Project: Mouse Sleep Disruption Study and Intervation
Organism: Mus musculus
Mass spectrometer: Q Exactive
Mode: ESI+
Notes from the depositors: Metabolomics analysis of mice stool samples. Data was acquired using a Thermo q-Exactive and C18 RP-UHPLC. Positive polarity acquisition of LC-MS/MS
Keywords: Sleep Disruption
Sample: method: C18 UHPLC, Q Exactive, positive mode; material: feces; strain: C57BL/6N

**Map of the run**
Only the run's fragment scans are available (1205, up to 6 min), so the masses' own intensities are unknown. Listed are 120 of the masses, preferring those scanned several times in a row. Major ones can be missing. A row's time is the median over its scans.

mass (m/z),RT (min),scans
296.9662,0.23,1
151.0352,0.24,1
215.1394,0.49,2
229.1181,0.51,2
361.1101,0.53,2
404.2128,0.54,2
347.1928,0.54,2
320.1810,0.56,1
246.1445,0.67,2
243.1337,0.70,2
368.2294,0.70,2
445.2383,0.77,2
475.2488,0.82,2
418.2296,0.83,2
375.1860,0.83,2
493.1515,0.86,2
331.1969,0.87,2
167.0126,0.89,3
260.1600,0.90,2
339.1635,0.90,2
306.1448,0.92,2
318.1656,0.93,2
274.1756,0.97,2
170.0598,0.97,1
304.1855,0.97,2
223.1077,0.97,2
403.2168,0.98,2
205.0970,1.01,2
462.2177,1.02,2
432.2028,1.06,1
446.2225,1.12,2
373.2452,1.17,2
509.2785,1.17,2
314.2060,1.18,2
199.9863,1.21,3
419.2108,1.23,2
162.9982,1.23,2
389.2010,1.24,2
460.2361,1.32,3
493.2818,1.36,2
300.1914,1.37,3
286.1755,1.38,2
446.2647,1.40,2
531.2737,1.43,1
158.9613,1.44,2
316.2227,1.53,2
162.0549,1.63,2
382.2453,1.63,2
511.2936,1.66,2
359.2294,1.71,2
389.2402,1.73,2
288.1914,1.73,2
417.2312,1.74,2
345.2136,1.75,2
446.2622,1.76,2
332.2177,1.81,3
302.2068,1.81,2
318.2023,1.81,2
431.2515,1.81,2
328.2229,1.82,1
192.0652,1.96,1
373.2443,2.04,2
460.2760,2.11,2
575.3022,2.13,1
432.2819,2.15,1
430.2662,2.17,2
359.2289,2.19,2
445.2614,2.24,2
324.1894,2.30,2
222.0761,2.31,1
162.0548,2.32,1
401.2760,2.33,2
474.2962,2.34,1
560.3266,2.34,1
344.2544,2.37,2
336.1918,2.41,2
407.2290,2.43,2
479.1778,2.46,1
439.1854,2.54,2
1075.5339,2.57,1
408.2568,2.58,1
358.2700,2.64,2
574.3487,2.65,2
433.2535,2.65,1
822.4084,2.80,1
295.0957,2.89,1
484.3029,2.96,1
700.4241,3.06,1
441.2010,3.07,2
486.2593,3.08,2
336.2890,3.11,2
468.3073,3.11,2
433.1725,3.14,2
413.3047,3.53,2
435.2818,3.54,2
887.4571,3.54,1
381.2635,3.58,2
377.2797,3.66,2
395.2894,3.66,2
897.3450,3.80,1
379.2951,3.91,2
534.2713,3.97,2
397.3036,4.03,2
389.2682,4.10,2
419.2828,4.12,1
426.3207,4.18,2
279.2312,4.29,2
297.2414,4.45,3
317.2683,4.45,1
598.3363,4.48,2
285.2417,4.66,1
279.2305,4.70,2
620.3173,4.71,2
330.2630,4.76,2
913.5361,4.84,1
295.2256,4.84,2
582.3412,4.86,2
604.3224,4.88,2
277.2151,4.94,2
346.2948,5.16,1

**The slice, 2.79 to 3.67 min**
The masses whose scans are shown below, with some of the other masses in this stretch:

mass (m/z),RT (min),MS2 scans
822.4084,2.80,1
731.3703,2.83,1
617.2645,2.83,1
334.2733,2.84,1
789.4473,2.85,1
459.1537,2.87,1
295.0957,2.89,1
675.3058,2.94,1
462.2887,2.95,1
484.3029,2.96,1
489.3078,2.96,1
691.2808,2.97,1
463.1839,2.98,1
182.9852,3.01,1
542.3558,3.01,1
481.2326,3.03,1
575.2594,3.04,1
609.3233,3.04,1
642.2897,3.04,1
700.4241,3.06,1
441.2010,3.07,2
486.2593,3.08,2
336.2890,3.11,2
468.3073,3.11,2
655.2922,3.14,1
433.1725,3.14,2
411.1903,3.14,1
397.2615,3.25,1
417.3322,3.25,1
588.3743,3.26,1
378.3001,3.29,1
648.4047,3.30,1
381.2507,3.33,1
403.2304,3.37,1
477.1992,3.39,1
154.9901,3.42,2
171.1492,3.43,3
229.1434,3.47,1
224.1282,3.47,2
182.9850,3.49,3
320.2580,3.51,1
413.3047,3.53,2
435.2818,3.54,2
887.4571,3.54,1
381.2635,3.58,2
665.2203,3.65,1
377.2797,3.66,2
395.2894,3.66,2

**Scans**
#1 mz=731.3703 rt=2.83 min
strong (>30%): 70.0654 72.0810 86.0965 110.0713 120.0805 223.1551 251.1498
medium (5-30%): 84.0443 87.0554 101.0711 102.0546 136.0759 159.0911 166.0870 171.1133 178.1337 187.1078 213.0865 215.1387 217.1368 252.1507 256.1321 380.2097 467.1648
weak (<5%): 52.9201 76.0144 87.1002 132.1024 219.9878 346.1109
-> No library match. No formula scored well. Low-mass fragments fit 159.0911 C10H11N2+, 120.0805 C8H10N+, 86.0965 C5H12N+, 72.0810 C4H10N+, 70.0654 C4H8N+. Commonly read as 159.0911 (tryptophan immonium), 120.0805 (phenylalanine immonium), 86.0965 (leucine or isoleucine immonium), though other structures fit.

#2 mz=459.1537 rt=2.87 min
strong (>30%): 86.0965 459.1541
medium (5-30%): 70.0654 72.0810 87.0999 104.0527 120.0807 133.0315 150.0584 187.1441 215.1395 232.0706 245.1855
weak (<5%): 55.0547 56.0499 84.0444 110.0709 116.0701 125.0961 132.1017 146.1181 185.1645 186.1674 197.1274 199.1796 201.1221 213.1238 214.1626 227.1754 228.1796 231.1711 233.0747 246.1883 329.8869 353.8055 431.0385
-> Best ion formula, uncertain: C24H24N2NaO6+. This ion alone may not settle the call.

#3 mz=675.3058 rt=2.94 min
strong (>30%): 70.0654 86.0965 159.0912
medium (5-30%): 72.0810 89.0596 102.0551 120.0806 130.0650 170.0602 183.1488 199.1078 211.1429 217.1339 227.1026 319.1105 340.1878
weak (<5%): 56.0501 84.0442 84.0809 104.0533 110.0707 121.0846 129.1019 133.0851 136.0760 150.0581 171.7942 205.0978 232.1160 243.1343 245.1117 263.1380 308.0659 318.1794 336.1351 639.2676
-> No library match. No formula scored well. Low-mass fragments fit 159.0912 C10H11N2+, 130.0650 C9H8N+, 120.0806 C8H10N+, 86.0965 C5H12N+, 70.0654 C4H8N+. Commonly read as 159.0912 (tryptophan immonium), 120.0806 (phenylalanine immonium), 86.0965 (leucine or isoleucine immonium), though other structures fit.

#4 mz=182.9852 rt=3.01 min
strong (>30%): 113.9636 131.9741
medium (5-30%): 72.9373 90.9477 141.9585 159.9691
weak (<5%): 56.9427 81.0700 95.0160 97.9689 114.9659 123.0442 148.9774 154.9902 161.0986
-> Reads as inorganic or metal-containing ion.

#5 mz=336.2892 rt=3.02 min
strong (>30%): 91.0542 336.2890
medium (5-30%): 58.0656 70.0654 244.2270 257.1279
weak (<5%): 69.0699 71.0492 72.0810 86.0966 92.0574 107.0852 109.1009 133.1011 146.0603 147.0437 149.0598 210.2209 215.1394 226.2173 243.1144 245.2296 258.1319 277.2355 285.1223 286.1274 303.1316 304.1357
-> Fragments: 244.2270 C14H30NO2+, 91.0542 C7H7+, 86.0966 C5H12N+, 70.0654 C4H8N+, 58.0656 C3H8N+. Likely formula C21H38NO2 ([M]+, ion C21H38NO2+). Likely class: Benzene and substituted derivatives.
Structure candidates for C21H38NO2 [M]+, most likely first:
  C[N+](C)(CCCCCCCCCCC(O)CO)Cc1ccccc1 (in silico): 0.17
  none of these: 0.83

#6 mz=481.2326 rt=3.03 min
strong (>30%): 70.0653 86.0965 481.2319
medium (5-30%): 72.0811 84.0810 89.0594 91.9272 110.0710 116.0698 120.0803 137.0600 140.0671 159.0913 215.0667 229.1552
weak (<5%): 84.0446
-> Best ion formula, uncertain: C25H34N2NaO6+. This ion alone may not settle the call.

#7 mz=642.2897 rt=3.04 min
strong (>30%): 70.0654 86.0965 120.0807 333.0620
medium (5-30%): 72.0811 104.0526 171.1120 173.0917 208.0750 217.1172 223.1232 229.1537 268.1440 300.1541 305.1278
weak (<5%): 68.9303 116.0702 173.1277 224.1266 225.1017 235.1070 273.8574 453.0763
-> Likely formula C35H39N5O7 ([M+H]+, ion C35H40N5O7+). A better scan would help confirm this.

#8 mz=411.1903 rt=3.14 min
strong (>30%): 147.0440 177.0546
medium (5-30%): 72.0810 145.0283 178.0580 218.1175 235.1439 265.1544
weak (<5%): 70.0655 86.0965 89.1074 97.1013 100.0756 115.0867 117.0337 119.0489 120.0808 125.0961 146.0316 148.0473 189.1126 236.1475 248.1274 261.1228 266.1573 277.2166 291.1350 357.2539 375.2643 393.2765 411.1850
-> Likely COc1cc(C=CC(=O)NCCCCNC(=O)C=Cc2ccc(O)cc2)ccc1O (C23H26N2O5, [M+H]+). Likely class: Cinnamic acids and derivatives.
Structure candidates for C23H26N2O5 [M+H]+, most likely first:
  COc1cc(C=CC(=O)NCCCCNC(=O)C=Cc2ccc(O)cc2)ccc1O: 0.72
  Coumaroyl feruloylputrescine, COc1cc(C=CC(=O)N(CCCCN)C(=O)C=Cc2ccc(O)cc2)ccc1O: 0.04
  none of these: 0.24

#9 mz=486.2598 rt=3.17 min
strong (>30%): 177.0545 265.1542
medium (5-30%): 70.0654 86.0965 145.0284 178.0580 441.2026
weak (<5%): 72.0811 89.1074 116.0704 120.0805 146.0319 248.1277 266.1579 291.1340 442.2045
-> Best ion formula, uncertain: C26H36N3O6+. This ion alone may not settle the call.

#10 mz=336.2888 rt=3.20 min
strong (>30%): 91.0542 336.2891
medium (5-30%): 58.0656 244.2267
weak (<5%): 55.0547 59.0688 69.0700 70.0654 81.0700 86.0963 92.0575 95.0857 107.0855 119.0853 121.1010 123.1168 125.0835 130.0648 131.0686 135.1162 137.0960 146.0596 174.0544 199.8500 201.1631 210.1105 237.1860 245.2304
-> Assigned ions: 244.2267 C14H30NO2+, 130.0648 C9H8N+, 91.0542 C7H7+, 58.0656 C3H8N+. Likely formula C21H38NO2 ([M]+, ion C21H38NO2+). Likely class: Benzene and substituted derivatives.
Structure candidates for C21H38NO2 [M]+, most likely first:
  C[N+](C)(CCCCCCCCCCC(O)CO)Cc1ccccc1 (in silico): 0.18
  none of these: 0.82

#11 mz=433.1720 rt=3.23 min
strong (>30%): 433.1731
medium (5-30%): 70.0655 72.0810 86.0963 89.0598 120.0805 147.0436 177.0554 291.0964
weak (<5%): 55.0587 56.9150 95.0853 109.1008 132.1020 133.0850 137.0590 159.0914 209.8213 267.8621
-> Elutes with scan 8, and the two masses fit one molecule, C23H26N2O5, as [M+H]+ there and [M+Na]+ here. So this ion is probably C23H26N2NaO5+.

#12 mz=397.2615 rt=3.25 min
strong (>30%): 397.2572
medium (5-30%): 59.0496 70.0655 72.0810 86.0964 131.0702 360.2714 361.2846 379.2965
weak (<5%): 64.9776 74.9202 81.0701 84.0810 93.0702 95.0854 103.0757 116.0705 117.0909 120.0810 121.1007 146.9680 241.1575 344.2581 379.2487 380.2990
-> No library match. No formula scored well. Mass differences fit HCl to 361.2846. Low-mass fragments fit 116.0705 C5H10NO2+, 86.0964 C5H12N+, 72.0810 C4H10N+, 70.0655 C4H8N+, 59.0496 C3H7O+. Commonly read as 86.0964 (leucine or isoleucine immonium), 70.0655 (proline immonium), though other structures fit.

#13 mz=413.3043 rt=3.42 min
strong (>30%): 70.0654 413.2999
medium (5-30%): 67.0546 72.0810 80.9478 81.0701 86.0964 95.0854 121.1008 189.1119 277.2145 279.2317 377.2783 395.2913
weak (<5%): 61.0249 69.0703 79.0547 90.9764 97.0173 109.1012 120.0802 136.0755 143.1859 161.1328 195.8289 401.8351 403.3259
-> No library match. No formula scored well. Low-mass fragments fit 95.0854 C7H11+, 86.0964 C5H12N+, 81.0701 C6H9+, 72.0810 C4H10N+, 70.0654 C4H8N+. Commonly read as 86.0964 (leucine or isoleucine immonium), 70.0654 (proline immonium), though other structures fit.

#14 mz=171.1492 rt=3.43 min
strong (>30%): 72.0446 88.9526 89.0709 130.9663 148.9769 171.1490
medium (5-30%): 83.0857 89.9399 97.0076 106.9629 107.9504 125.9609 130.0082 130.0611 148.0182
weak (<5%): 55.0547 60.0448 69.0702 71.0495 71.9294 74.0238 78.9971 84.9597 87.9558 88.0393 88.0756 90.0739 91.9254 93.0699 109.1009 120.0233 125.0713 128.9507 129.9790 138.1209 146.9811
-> Fragment formulas: 89.0709 C3H9N2O+, 83.0857 C6H11+, 72.0446 C3H6NO+, 55.0547 C4H7+. Ion formula C9H19N2O+; adduct and structure open. Much of the strong signal is not assigned to this ion.

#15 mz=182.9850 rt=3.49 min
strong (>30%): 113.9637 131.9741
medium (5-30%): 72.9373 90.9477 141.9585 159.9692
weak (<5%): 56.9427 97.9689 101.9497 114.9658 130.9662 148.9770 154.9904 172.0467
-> Reads as inorganic or metal-containing ion.

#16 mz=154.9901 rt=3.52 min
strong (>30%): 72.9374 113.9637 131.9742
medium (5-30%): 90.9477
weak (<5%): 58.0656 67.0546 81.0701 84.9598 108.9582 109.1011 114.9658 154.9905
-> Reads as inorganic or metal-containing ion.

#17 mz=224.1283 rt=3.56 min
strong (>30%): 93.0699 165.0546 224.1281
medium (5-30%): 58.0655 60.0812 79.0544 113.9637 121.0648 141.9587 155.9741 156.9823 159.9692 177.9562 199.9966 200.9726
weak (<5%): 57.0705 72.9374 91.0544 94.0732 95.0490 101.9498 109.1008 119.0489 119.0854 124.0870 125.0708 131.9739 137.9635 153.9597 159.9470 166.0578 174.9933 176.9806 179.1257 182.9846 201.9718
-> Best ion formula, uncertain: C12H18NO3+.

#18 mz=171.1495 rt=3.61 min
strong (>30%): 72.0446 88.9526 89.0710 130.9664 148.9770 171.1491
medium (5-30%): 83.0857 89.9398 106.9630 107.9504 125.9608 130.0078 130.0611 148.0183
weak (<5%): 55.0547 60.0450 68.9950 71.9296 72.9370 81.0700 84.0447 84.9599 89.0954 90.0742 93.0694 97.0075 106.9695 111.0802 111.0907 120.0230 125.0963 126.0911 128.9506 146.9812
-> Ion formula C9H19N2O+; adduct and structure open. Much of the strong signal is not assigned to this ion.

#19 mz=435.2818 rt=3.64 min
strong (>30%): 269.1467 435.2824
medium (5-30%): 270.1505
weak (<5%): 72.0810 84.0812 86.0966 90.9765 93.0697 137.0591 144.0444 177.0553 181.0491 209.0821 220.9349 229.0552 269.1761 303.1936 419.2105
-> Best ion formula, uncertain: C22H40N2NaO5+. This ion alone may not settle the call.

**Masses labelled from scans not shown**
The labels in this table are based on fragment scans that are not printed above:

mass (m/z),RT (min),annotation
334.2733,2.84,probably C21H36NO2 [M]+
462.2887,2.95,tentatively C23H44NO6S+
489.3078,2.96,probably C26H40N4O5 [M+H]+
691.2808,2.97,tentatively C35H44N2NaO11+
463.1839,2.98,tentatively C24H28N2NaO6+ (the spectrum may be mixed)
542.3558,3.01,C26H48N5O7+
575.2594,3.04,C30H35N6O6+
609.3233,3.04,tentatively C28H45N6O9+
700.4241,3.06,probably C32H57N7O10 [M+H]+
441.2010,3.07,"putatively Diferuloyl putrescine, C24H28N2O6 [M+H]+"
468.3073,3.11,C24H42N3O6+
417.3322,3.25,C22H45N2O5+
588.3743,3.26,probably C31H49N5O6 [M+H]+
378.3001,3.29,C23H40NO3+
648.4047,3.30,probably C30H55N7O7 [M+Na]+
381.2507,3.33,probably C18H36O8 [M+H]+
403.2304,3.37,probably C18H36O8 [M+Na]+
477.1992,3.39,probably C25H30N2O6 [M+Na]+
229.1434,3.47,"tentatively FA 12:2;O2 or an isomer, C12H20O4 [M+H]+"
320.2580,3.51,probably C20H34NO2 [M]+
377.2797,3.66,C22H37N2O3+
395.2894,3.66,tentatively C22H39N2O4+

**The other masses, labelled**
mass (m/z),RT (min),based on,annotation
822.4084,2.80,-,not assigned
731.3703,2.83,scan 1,not assigned
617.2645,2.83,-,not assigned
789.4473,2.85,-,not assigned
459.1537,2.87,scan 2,tentatively C24H24N2NaO6+
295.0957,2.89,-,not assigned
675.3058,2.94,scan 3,not assigned
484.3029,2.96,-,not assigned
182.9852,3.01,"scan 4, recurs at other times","probably an inorganic or metal-containing ion (perhaps background, or a peak's tail)"
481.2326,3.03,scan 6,tentatively C25H34N2NaO6+
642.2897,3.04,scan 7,probably C35H39N5O7 [M+H]+
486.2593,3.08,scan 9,tentatively C26H36N3O6+
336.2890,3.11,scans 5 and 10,probably C21H38NO2 [M]+
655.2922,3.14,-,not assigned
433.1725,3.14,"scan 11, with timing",probably [M+Na]+ of the molecule that gives 411.1903 (C23H26N2O5)
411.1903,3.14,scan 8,"likely COc1cc(C=CC(=O)NCCCCNC(=O)C=Cc2ccc(O)cc2)ccc1O, C23H26N2O5 [M+H]+"
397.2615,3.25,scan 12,not assigned
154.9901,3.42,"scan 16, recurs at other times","probably an inorganic or metal-containing ion (perhaps background, or a peak's tail)"
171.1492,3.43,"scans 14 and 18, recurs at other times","probably C9H19N2O+ (the spectrum may be mixed) (perhaps background, or a peak's tail)"
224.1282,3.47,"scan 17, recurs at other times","tentatively C12H18NO3+ (perhaps background, or a peak's tail)"
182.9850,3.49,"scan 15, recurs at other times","probably an inorganic or metal-containing ion (perhaps background, or a peak's tail)"
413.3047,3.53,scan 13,not assigned
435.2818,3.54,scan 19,tentatively C22H40N2NaO5+
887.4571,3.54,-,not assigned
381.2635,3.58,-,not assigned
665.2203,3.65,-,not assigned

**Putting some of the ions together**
- At 3.14 min, 2 masses probably come from one molecule, likely COc1cc(C=CC(=O)NCCCCNC(=O)C=Cc2ccc(O)cc2)ccc1O (C23H26N2O5): 411.1903 [M+H]+ and 433.1725 [M+Na]+.